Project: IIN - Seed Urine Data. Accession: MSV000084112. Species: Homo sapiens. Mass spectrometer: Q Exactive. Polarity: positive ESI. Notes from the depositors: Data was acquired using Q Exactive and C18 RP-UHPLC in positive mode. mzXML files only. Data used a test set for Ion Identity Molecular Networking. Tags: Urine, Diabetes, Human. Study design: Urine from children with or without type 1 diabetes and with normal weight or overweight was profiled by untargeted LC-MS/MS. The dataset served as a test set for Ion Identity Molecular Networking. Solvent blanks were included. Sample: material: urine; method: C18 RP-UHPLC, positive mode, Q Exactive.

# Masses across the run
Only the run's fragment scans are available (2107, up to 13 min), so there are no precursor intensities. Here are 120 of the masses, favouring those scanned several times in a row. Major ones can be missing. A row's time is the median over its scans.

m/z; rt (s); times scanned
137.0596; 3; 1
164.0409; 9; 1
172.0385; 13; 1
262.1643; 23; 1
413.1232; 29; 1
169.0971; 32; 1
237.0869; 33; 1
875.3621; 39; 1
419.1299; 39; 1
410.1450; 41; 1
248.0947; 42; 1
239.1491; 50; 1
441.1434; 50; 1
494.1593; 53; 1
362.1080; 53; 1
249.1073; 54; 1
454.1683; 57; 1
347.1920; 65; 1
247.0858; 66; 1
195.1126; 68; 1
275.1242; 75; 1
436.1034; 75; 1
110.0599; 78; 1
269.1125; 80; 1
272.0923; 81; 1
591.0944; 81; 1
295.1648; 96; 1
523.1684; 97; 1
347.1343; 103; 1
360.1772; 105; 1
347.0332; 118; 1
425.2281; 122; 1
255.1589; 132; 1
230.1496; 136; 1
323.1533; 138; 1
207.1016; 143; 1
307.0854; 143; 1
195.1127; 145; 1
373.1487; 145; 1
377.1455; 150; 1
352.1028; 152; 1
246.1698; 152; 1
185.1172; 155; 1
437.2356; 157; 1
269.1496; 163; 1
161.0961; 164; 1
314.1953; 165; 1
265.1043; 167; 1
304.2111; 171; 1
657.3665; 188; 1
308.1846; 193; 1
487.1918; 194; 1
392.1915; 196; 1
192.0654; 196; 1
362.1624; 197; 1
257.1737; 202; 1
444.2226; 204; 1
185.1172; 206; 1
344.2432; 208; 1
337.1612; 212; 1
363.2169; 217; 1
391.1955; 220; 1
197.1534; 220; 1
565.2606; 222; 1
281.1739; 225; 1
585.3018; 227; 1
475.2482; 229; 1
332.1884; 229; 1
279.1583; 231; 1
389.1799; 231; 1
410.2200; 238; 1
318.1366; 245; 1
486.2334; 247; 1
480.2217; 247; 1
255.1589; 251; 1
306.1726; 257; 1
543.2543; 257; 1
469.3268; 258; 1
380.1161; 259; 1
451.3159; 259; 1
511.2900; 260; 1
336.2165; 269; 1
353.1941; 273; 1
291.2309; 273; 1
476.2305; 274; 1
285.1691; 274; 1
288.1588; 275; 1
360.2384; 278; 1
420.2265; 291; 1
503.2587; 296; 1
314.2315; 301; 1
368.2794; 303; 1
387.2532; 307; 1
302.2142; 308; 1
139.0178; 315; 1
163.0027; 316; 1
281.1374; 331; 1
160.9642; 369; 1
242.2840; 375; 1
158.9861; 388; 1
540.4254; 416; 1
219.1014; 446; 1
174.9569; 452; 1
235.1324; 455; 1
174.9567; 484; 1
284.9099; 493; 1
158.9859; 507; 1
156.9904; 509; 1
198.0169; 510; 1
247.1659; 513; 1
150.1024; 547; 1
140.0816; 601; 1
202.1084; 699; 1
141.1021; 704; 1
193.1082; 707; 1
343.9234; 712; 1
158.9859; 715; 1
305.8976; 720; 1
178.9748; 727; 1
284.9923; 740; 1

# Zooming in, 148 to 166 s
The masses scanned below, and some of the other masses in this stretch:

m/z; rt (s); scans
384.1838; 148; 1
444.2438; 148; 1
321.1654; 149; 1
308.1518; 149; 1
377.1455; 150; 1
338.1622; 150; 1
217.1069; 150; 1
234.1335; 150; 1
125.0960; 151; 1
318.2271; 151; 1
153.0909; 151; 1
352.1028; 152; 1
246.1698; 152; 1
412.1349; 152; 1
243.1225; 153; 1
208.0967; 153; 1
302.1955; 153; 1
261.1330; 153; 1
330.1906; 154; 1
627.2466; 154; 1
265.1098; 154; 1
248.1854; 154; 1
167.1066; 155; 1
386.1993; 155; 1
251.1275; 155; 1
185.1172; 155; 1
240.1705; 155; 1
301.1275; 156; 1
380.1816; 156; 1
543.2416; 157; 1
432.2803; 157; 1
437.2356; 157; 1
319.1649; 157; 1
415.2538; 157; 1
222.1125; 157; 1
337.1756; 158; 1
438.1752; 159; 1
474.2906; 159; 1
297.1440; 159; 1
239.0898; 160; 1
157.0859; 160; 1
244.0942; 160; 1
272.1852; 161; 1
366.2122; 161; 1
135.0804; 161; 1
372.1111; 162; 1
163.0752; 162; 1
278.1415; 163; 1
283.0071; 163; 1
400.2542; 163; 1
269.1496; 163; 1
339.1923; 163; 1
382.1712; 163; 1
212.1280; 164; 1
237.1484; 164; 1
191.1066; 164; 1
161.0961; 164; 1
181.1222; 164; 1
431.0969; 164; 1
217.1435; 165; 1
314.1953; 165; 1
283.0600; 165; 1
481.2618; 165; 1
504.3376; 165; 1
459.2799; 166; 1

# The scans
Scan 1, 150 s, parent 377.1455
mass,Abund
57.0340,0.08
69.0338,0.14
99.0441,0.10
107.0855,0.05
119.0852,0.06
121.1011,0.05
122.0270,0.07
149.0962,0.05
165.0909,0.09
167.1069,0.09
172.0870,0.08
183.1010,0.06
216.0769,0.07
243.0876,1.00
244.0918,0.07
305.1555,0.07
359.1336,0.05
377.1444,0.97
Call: Tentative: Riboflavin (C17H20N4O6, [M+H]+), Cc1cc2nc3c(O)nc(=O)nc-3n(CC(O)C(O)C(O)CO)c2cc1C, or a close isomer.
Peaks:
57.0340 = C3H5O+
69.0338 = C4H5O+
99.0441 = C5H7O2+
172.0870 = C10H10N3+
216.0769 = C11H10N3O2+
359.1336 = C17H19N4O5+
377.1444 = C17H21N4O6+ (precursor)

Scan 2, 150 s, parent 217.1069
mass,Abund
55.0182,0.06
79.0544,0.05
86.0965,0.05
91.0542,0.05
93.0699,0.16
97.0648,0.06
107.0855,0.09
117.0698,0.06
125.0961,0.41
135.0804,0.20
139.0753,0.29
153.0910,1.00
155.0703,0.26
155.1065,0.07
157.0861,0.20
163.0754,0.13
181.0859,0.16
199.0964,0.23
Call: Likely formula C10H16O5 ([M+H]+, ion C10H17O5+). Estimated probability 0.94.
Peaks:
55.0182 = C3H3O+
79.0544 = C6H7+
91.0542 = C7H7+
93.0699 = C7H9+
97.0648 = C6H9O+
107.0855 = C8H11+
117.0698 = C9H9+
125.0961 = C8H13O+
135.0804 = C9H11O+
139.0753 = C8H11O2+
153.0910 = C9H13O2+
155.0703 = C8H11O3+
155.1065 = C9H15O2+
157.0861 = C8H13O3+
163.0754 = C10H11O2+
181.0859 = C10H13O3+
199.0964 = C10H15O4+

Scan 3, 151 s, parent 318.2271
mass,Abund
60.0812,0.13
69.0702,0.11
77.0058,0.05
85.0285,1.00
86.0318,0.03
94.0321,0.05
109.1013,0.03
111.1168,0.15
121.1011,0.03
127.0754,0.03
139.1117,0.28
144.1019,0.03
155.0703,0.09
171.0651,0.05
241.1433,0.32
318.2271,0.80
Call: Lipid: CAR 9:0;O (C16H31NO5, [M+H]+).
Peaks:
60.0812 = C3H10N+
69.0702 = C5H9+
85.0285 = C4H5O2+
111.1168 = C8H15+
139.1117 = C9H15O+
155.0703 = C8H11O3+
171.0651 = C8H11O4+
241.1433 = C13H21O4+
318.2271 = C16H32NO5+ (precursor)

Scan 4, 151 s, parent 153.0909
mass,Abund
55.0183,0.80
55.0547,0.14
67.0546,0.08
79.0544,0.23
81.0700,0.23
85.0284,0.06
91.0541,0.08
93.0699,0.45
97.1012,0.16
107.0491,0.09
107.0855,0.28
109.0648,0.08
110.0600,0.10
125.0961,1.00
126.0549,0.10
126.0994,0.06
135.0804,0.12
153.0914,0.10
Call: Ion formula C9H13O2+; adduct and structure open. Estimated probability 1.00.
Peaks:
55.0183 = C3H3O+
55.0547 = C4H7+
67.0546 = C5H7+
79.0544 = C6H7+
81.0700 = C6H9+
85.0284 = C4H5O2+
91.0541 = C7H7+
93.0699 = C7H9+
97.1012 = C7H13+
107.0491 = C7H7O+
107.0855 = C8H11+
109.0648 = C7H9O+
125.0961 = C8H13O+
135.0804 = C9H11O+
153.0914 = C9H13O2+ (precursor)

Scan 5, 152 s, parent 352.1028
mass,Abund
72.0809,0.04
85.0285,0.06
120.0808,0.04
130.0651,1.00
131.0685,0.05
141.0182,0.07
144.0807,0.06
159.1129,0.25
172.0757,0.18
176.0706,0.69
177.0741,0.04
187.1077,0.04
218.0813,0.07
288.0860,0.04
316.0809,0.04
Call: Likely formula C16H17NO8 ([M+H]+, ion C16H18NO8+). Estimated probability 1.00.
Peaks:
72.0809 = C4H10N+
85.0285 = C4H5O2+
130.0651 = C9H8N+
141.0182 = C6H5O4+
144.0807 = C10H10N+
172.0757 = C11H10NO+
176.0706 = C10H10NO2+
218.0813 = C12H12NO3+
316.0809 = C16H14NO6+
Possible structures for C16H17NO8 [M+H]+ (probability):
0.19 O=C(O)Cc1cn(C2OC(C(=O)O)C(O)C(O)C2O)c2ccccc12 (in silico)
0.04 Indolylacetylglucuronide, O=C(Cc1c[nH]c2ccccc12)OC1OC(C(=O)O)C(O)C(O)C1O
0.77 something else

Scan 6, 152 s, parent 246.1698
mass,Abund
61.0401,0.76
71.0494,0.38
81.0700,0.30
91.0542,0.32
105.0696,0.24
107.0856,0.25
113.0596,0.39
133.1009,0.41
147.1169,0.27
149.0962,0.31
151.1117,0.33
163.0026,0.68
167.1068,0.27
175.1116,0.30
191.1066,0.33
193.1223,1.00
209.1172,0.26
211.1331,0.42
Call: Likely formula C12H20O4 ([M+NH4]+, ion C12H24NO4+). Estimated probability 0.98.
Peaks:
71.0494 = C4H7O+
81.0700 = C6H9+
91.0542 = C7H7+
105.0696 = C8H9+
107.0856 = C8H11+
113.0596 = C6H9O2+
133.1009 = C10H13+
147.1169 = C11H15+
149.0962 = C10H13O+
151.1117 = C10H15O+
167.1068 = C10H15O2+
175.1116 = C12H15O+
193.1223 = C12H17O2+
211.1331 = C12H19O3+

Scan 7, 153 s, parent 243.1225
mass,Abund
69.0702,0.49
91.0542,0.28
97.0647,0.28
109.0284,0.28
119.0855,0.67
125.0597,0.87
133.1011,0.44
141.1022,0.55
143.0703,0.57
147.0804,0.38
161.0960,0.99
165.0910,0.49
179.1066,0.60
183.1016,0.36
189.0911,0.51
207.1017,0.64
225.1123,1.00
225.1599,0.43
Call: Ion formula C12H19O5+; adduct and structure open. Estimated probability 1.00.
Peaks:
69.0702 = C5H9+
91.0542 = C7H7+
97.0647 = C6H9O+
109.0284 = C6H5O2+
119.0855 = C9H11+
125.0597 = C7H9O2+
133.1011 = C10H13+
143.0703 = C7H11O3+
147.0804 = C10H11O+
161.0960 = C11H13O+
165.0910 = C10H13O2+
179.1066 = C11H15O2+
183.1016 = C10H15O3+
189.0911 = C12H13O2+
207.1017 = C12H15O3+
225.1123 = C12H17O4+

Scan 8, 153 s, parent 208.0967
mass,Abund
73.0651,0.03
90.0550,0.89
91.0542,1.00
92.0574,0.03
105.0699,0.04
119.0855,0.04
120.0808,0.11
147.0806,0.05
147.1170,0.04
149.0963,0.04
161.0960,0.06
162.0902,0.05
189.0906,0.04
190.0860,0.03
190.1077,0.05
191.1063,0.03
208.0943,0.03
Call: Likely formula C11H13NO3 ([M+H]+, ion C11H14NO3+). Estimated probability 0.98.
Peaks:
90.0550 = C3H8NO2+
91.0542 = C7H7+
105.0699 = C8H9+
120.0808 = C8H10N+
147.0806 = C10H11O+
149.0963 = C10H13O+
Possible structures for C11H13NO3 [M+H]+ (probability):
0.20 phenylacetylalanine, CC(NC(=O)Cc1ccccc1)C(=O)O
0.80 something else

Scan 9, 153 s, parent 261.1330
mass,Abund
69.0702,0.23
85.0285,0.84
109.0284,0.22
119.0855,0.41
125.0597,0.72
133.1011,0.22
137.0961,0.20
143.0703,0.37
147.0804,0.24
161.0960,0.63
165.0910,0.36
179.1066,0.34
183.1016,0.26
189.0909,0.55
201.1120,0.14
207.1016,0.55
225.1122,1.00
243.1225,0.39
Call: Likely formula C12H20O6 ([M+H]+, ion C12H21O6+). Estimated probability 0.98.
Peaks:
69.0702 = C5H9+
85.0285 = C4H5O2+
109.0284 = C6H5O2+
119.0855 = C9H11+
125.0597 = C7H9O2+
133.1011 = C10H13+
137.0961 = C9H13O+
143.0703 = C7H11O3+
147.0804 = C10H11O+
161.0960 = C11H13O+
165.0910 = C10H13O2+
179.1066 = C11H15O2+
183.1016 = C10H15O3+
189.0909 = C12H13O2+
201.1120 = C10H17O4+
207.1016 = C12H15O3+
225.1122 = C12H17O4+
243.1225 = C12H19O5+

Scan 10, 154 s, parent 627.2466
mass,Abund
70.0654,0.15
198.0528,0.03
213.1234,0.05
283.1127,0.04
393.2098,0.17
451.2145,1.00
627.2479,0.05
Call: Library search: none. Formula: undetermined. Neutral losses: C6H8O6 to 451.2145. Small ions: 70.0654 C4H8N+.

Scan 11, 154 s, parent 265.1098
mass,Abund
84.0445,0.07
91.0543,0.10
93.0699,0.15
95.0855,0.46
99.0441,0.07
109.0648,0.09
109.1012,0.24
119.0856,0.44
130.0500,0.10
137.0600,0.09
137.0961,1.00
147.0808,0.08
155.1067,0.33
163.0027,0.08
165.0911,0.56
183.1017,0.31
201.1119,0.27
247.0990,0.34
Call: Formula only (level 4): ion C11H21O5S+; adduct uncertain.
Peaks:
91.0543 = C7H7+
93.0699 = C7H9+
95.0855 = C7H11+
99.0441 = C5H7O2+
109.0648 = C7H9O+
109.1012 = C8H13+
119.0856 = C9H11+
137.0600 = C8H9O2+
137.0961 = C9H13O+
147.0808 = C10H11O+
155.1067 = C9H15O2+
165.0911 = C10H13O2+
183.1017 = C10H15O3+
201.1119 = C10H17O4+
247.0990 = C11H19O4S+

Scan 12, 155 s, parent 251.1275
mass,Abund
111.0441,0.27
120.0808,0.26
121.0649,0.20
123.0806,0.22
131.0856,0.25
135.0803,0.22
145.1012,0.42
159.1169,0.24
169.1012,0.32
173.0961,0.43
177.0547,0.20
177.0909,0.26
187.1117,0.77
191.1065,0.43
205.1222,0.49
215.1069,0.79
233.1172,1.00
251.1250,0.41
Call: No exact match. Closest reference: parthenolide, C=C1C(=O)OC2C1CCC(C)=CCCC1(C)OC21 ([M+H]+ 249.1485), shifted by +1.9793 (+O -CH2). Formula C14H18O4, [M+H]+. Treat the relationship as a lead only.
Peaks:
111.0441 = C6H7O2+
121.0649 = C8H9O+
123.0806 = C8H11O+
131.0856 = C10H11+
135.0803 = C9H11O+
145.1012 = C11H13+
159.1169 = C12H15+
173.0961 = C12H13O+
177.0547 = C10H9O3+
177.0909 = C11H13O2+
187.1117 = C13H15O+
191.1065 = C12H15O2+
205.1222 = C13H17O2+
215.1069 = C14H15O2+
233.1172 = C14H17O3+
251.1250 = C14H19O4+ (precursor)

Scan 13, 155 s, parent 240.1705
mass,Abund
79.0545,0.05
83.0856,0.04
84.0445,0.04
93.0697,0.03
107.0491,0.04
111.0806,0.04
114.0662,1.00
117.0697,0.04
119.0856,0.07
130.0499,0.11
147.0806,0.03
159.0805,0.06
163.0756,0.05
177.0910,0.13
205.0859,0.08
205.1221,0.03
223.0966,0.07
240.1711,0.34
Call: Tentative composition C12H22N3O2+. This ion alone may not settle the call. Estimated probability 0.88.
Peaks:
79.0545 = C6H7+
83.0856 = C6H11+
114.0662 = C4H8N3O+
119.0856 = C9H11+
240.1711 = C12H22N3O2+ (precursor)

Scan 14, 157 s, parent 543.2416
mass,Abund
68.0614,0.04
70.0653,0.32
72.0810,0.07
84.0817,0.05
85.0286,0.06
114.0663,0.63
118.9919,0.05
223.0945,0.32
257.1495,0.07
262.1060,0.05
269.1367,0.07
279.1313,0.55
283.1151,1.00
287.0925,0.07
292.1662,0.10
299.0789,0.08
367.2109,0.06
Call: Comes out with scan 9, and the two masses fit one molecule, C12H20O6, as [M+H]+ there and [2M+Na]+ here. Going by this scan only: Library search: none. Formula: undetermined. Small ions: 85.0286 C4H5O2+, 72.0810 C4H10N+, 70.0653 C4H8N+. Possible markers: 70.0653 (proline immonium).

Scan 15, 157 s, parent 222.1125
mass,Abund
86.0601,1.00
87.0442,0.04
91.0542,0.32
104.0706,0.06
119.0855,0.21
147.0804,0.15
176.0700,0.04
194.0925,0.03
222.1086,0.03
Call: Likely 4-[(2-phenylacetyl)amino]butanoic acid, O=C(O)CCCNC(=O)Cc1ccccc1 (C12H15NO3, [M+H]+). Estimated probability 0.72. Likely class: Carboxylic acids and derivatives.
Peaks:
86.0601 = C4H8NO+
87.0442 = C4H7O2+ (piece *CCCC(=O)O)
91.0542 = C7H7+ benzyl/tropylium
104.0706 = C4H10NO2+ (piece *NCCCC(=O)O)
119.0855 = C9H11+
147.0804 = C10H11O+
Possible structures for C12H15NO3 [M+H]+ (probability):
0.72 4-[(2-phenylacetyl)amino]butanoic acid, O=C(O)CCCNC(=O)Cc1ccccc1
0.28 something else

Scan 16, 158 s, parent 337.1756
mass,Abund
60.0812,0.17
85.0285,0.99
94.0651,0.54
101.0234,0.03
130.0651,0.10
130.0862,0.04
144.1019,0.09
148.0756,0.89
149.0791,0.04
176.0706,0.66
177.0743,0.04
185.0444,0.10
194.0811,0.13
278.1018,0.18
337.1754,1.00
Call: Likely formula C17H24N2O5 ([M+H]+, ion C17H25N2O5+). Estimated probability 0.90.
Peaks:
60.0812 = C3H10N+
85.0285 = C4H5O2+
94.0651 = C6H8N+
130.0651 = C9H8N+
144.1019 = C7H14NO2+
148.0756 = C9H10NO+
176.0706 = C10H10NO2+
185.0444 = C8H9O5+
194.0811 = C10H12NO3+
278.1018 = C14H16NO5+
337.1754 = C17H25N2O5+ (precursor)
Possible structures for C17H24N2O5 [M+H]+ (probability):
0.22 C[N+](C)(C)CC(CC(=O)[O-])OC(=O)CCC(=O)Nc1ccccc1 (in silico)
0.78 something else

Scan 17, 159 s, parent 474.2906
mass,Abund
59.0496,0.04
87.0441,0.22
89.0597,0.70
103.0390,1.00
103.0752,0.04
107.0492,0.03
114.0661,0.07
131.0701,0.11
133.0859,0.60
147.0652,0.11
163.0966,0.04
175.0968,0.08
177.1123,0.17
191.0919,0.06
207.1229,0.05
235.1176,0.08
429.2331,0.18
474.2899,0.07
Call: Likely formula C20H40O11 ([M+NH4]+, ion C20H44NO11+). Estimated probability 0.97.
Peaks:
59.0496 = C3H7O+
87.0441 = C4H7O2+
89.0597 = C4H9O2+
103.0390 = C4H7O3+
131.0701 = C6H11O3+
133.0859 = C6H13O3+
147.0652 = C6H11O4+
163.0966 = C7H15O4+
175.0968 = C8H15O4+
177.1123 = C8H17O4+
191.0919 = C8H15O5+
207.1229 = C9H19O5+
235.1176 = C10H19O6+
429.2331 = C18H37O11+
474.2899 = C20H44NO11+ (precursor)
Possible structures for C20H40O11 [M+NH4]+ (probability):
0.19 CCOC(=O)COCCOCCOCCOCCOCCOCCOCCOCCO (in silico)
0.81 something else

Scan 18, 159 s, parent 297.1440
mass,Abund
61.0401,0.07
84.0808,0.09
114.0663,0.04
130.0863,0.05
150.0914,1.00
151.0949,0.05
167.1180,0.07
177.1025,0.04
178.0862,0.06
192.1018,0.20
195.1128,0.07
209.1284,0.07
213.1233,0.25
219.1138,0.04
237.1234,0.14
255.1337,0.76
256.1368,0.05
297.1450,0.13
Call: Tentative composition C14H21N2O5+. Estimated probability 0.51.
Peaks:
84.0808 = C5H10N+
130.0863 = C6H12NO2+
150.0914 = C9H12NO+
167.1180 = C9H15N2O+
178.0862 = C10H12NO2+
192.1018 = C11H14NO2+
195.1128 = C10H15N2O2+
209.1284 = C11H17N2O2+
213.1233 = C10H17N2O3+
237.1234 = C12H17N2O3+
255.1337 = C12H19N2O4+
297.1450 = C14H21N2O5+ (precursor)

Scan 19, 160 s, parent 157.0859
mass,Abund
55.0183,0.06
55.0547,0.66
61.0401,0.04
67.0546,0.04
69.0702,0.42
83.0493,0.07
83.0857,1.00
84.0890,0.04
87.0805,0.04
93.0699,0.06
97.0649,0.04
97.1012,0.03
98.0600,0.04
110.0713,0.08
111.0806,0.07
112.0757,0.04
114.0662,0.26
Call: Ion formula C8H13O3+; adduct and structure open. Estimated probability 1.00.
Peaks:
55.0183 = C3H3O+
55.0547 = C4H7+
67.0546 = C5H7+
69.0702 = C5H9+
83.0493 = C5H7O+
83.0857 = C6H11+
87.0805 = C5H11O+
93.0699 = C7H9+
97.0649 = C6H9O+
111.0806 = C7H11O+

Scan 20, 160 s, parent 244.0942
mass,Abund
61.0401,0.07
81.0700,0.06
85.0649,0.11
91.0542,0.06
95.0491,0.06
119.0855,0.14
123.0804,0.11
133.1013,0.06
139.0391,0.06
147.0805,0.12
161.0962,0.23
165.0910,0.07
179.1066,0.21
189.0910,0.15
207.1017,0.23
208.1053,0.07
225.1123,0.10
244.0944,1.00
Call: Elutes with scan 15, and together they fit one molecule, C12H15NO3, as [M+H]+ there and [M+Na]+ here. That would make the ion C12H15NNaO3+.
Peaks:
81.0700 = C6H9+
85.0649 = C5H9O+
91.0542 = C7H7+
95.0491 = C6H7O+
119.0855 = C9H11+
123.0804 = C8H11O+
133.1013 = C10H13+
139.0391 = C7H7O3+
147.0805 = C10H11O+
161.0962 = C11H13O+
165.0910 = C10H13O2+
179.1066 = C11H15O2+
189.0910 = C12H13O2+
207.1017 = C12H15O3+
244.0944 = C12H15NNaO3+ (precursor)

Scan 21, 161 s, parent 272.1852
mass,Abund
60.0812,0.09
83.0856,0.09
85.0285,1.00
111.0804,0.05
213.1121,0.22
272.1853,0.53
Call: CAR 7:1, C14H25NO4, [M+H]+; acylcarnitine by its class-specific fragments.
Peaks:
60.0812 = C3H10N+
83.0856 = C6H11+
85.0285 = C4H5O2+
111.0804 = C7H11O+
213.1121 = C11H17O4+
272.1853 = C14H26NO4+ (precursor)

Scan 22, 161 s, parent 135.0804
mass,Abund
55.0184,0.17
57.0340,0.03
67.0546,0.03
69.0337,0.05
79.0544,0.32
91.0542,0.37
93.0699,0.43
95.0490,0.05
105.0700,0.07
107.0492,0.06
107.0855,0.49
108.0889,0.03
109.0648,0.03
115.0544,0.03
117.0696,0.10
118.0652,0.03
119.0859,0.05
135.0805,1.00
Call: Ion formula C9H11O+; adduct and structure open. Estimated probability 1.00.
Peaks:
55.0184 = C3H3O+
57.0340 = C3H5O+
67.0546 = C5H7+
69.0337 = C4H5O+
79.0544 = C6H7+
91.0542 = C7H7+
93.0699 = C7H9+
95.0490 = C6H7O+
105.0700 = C8H9+
107.0492 = C7H7O+
107.0855 = C8H11+
109.0648 = C7H9O+
117.0696 = C9H9+
135.0805 = C9H11O+ (precursor)

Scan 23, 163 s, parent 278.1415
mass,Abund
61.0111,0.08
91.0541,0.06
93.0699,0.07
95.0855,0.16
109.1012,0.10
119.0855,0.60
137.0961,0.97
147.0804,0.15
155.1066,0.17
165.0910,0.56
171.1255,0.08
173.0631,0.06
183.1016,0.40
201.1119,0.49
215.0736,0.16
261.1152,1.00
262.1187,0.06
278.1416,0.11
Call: Ion formula C12H24NO4S+; adduct and structure open. Estimated probability 0.99.
Peaks:
61.0111 = C2H5S+
91.0541 = C7H7+
93.0699 = C7H9+
95.0855 = C7H11+
109.1012 = C8H13+
119.0855 = C9H11+
137.0961 = C9H13O+
147.0804 = C10H11O+
155.1066 = C9H15O2+
165.0910 = C10H13O2+
173.0631 = C8H13O2S+
183.1016 = C10H15O3+
201.1119 = C10H17O4+
215.0736 = C10H15O3S+
261.1152 = C12H21O4S+
278.1416 = C12H24NO4S+ (precursor)

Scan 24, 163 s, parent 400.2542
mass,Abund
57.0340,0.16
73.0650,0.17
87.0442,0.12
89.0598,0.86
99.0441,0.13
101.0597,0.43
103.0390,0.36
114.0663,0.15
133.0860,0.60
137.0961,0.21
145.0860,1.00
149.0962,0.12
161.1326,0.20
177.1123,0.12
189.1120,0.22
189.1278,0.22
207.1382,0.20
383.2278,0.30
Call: Likely formula C17H34O9 ([M+NH4]+, ion C17H38NO9+). Estimated probability 0.92.
Peaks:
57.0340 = C3H5O+
73.0650 = C4H9O+
87.0442 = C4H7O2+
89.0598 = C4H9O2+
99.0441 = C5H7O2+
101.0597 = C5H9O2+
103.0390 = C4H7O3+
133.0860 = C6H13O3+
137.0961 = C9H13O+
145.0860 = C7H13O3+
149.0962 = C10H13O+
161.1326 = C12H17+
177.1123 = C8H17O4+
189.1120 = C9H17O4+
189.1278 = C13H17O+
207.1382 = C13H19O2+
383.2278 = C17H35O9+
Possible structures for C17H34O9 [M+NH4]+ (probability):
0.24 CCOC(=O)CCOCCOCCOCCOCCOCCOCCO
0.05 OCCOCCOCCOCCOCCOCCOCC1COCCO1 (in silico)
0.71 something else

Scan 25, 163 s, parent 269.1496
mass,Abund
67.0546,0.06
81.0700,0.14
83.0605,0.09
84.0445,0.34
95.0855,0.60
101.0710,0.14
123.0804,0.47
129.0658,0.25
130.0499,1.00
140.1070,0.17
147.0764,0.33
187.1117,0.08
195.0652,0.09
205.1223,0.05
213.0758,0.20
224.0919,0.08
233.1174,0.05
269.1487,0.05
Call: Likely formula C13H20N2O4 ([M+H]+, ion C13H21N2O4+). Estimated probability 0.74. Likely class: Carboxylic acids and derivatives.
Peaks:
67.0546 = C5H7+
81.0700 = C6H9+
83.0605 = C4H7N2+
84.0445 = C4H6NO+
95.0855 = C7H11+
101.0710 = C4H9N2O+
123.0804 = C8H11O+
129.0658 = C5H9N2O2+
130.0499 = C5H8NO3+
140.1070 = C8H14NO+
147.0764 = C5H11N2O3+
195.0652 = C10H11O4+
224.0919 = C11H14NO4+
269.1487 = C13H21N2O4+ (precursor)

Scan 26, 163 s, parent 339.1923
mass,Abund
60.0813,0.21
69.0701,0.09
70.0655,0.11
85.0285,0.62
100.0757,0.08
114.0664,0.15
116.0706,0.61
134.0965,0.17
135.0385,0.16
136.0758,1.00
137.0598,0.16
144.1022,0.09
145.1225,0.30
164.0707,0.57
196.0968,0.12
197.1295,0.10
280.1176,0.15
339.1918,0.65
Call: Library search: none. Formula: undetermined. Small ions: 145.1225 C8H17O2+, 144.1022 C7H14NO2+, 136.0758 C8H10NO+, 134.0965 C9H12N+, 116.0706 C5H10NO2+, 100.0757 C5H10NO+, 85.0285 C4H5O2+, 70.0655 C4H8N+, 69.0701 C5H9+, 60.0813 C3H10N+. Possible markers: 136.0758 (tyrosine immonium), 85.0285 (the acylcarnitine marker).

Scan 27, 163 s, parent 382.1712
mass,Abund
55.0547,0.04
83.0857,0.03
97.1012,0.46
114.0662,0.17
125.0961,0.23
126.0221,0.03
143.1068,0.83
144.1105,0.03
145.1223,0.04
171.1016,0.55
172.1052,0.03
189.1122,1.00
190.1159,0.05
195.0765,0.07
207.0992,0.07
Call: Likely formula C15H24O10 ([M+NH4]+, ion C15H28NO10+). Estimated probability 0.97.
Peaks:
97.1012 = C7H13+
125.0961 = C8H13O+
143.1068 = C8H15O2+
171.1016 = C9H15O3+
189.1122 = C9H17O4+

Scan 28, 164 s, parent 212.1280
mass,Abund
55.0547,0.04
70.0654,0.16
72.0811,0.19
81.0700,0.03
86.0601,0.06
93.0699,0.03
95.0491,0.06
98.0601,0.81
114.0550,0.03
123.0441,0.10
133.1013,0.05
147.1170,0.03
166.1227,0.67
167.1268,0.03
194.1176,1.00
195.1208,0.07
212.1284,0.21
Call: Likely formula C11H17NO3 ([M+H]+, ion C11H18NO3+). Estimated probability 0.97.
Peaks:
55.0547 = C4H7+
70.0654 = C4H8N+
72.0811 = C4H10N+
86.0601 = C4H8NO+
95.0491 = C6H7O+
98.0601 = C5H8NO+
123.0441 = C7H7O2+
133.1013 = C10H13+
166.1227 = C10H16NO+
194.1176 = C11H16NO2+
212.1284 = C11H18NO3+ (precursor)

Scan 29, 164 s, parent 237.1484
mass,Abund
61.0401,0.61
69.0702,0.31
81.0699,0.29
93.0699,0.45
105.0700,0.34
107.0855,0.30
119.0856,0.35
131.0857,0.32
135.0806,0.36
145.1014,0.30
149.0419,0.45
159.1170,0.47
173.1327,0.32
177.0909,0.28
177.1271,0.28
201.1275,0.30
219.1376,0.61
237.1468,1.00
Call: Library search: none. Formula: undetermined. Neutral losses: H2O to 219.1376, 2 H2O to 201.1275, C2H4O2 to 177.1271, CH2O2 + H2O to 173.1327. Small ions: 173.1327 C13H17+, 159.1170 C12H15+, 145.1014 C11H13+, 135.0806 C9H11O+, 131.0857 C10H11+, 119.0856 C9H11+, 107.0855 C8H11+, 105.0700 C8H9+, 93.0699 C7H9+, 81.0699 C6H9+, 69.0702 C5H9+.

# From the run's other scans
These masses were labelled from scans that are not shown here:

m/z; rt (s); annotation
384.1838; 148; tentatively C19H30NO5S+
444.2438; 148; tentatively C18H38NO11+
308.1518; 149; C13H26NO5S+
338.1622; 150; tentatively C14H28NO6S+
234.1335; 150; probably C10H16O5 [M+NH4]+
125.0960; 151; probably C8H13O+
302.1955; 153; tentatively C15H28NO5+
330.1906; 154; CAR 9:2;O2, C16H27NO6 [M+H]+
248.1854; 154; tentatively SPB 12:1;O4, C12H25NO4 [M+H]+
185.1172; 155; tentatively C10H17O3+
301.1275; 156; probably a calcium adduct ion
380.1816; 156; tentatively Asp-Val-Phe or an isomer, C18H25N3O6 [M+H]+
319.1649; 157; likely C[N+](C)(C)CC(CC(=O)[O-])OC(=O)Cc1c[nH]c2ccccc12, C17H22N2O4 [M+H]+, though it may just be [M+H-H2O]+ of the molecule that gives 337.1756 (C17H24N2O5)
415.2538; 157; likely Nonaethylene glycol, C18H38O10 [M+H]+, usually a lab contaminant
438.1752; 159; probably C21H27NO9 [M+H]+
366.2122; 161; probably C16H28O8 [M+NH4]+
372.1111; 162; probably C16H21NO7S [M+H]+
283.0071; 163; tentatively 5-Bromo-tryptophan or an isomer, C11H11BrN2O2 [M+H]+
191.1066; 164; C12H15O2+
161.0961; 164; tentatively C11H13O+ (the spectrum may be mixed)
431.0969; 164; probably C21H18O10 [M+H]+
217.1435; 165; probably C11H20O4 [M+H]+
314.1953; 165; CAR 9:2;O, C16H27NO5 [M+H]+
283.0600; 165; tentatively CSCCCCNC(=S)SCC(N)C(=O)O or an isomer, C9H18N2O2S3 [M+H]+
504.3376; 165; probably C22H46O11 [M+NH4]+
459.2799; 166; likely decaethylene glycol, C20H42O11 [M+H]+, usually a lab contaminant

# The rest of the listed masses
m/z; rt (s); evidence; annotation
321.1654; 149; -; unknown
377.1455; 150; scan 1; tentatively Riboflavin or an isomer, C17H20N4O6 [M+H]+
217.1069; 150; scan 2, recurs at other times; probably C10H16O5 [M+H]+ (perhaps background, or a peak's tail)
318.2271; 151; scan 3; CAR 9:0;O, C16H31NO5 [M+H]+
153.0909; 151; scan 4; C9H13O2+
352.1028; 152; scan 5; probably C16H17NO8 [M+H]+
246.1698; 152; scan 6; probably C12H20O4 [M+NH4]+
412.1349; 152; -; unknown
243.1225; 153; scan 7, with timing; probably [M+H-H2O]+ of the molecule that gives 261.1330 (C12H20O6)
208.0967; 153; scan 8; probably C11H13NO3 [M+H]+
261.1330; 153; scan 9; probably C12H20O6 [M+H]+
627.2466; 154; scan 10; unknown
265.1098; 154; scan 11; C11H21O5S+
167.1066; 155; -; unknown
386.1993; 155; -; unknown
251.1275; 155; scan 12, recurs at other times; probably C14H18O4 [M+H]+ (perhaps background, or a peak's tail)
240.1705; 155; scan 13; tentatively C12H22N3O2+
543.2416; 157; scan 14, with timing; probably [2M+Na]+ of the molecule that gives 261.1330 (C12H20O6)
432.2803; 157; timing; probably [M+NH4]+ of the molecule that gives 415.2538 (likely Nonaethylene glycol), usually a lab contaminant
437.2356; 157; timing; probably [M+Na]+ of the molecule that gives 415.2538 (likely Nonaethylene glycol), usually a lab contaminant
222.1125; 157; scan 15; likely 4-[(2-phenylacetyl)amino]butanoic acid, C12H15NO3 [M+H]+
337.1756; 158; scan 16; probably C17H24N2O5 [M+H]+
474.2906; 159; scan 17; probably C20H40O11 [M+NH4]+
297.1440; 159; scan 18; tentatively C14H21N2O5+
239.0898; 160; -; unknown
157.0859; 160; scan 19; C8H13O3+
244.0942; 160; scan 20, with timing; probably [M+Na]+ of the molecule that gives 222.1125 (likely 4-[(2-phenylacetyl)amino]butanoic acid)
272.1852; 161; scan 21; CAR 7:1, C14H25NO4 [M+H]+
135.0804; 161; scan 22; C9H11O+
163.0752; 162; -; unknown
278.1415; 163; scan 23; C12H24NO4S+
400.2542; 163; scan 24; probably C17H34O9 [M+NH4]+
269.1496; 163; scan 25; probably C13H20N2O4 [M+H]+
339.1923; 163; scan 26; unknown
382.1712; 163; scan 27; probably C15H24O10 [M+NH4]+
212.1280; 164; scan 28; probably C11H17NO3 [M+H]+
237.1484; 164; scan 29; unknown
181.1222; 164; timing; probably [M+H-2H2O]+ of the molecule that gives 217.1435 (C11H20O4)
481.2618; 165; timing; probably [M+Na]+ of the molecule that gives 459.2799 (likely decaethylene glycol), usually a lab contaminant

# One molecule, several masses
- At 153 s, 3 masses probably come from one molecule, C12H20O6: 261.1330 [M+H]+, 243.1225 [M+H-H2O]+ and 543.2416 [2M+Na]+.
- At 157 s, 3 masses probably come from one molecule, likely Nonaethylene glycol (C18H38O10), usually a lab contaminant: 415.2538 [M+H]+, 437.2356 [M+Na]+ and 432.2803 [M+NH4]+.
- At 157 s, 2 masses probably come from one molecule, likely 4-[(2-phenylacetyl)amino]butanoic acid (C12H15NO3): 222.1125 [M+H]+ and 244.0942 [M+Na]+.
- At 165 s, 2 masses probably come from one molecule, C11H20O4: 217.1435 [M+H]+ and 181.1222 [M+H-2H2O]+.
- At 166 s, 2 masses probably come from one molecule, likely decaethylene glycol (C20H42O11), usually a lab contaminant: 459.2799 [M+H]+ and 481.2618 [M+Na]+.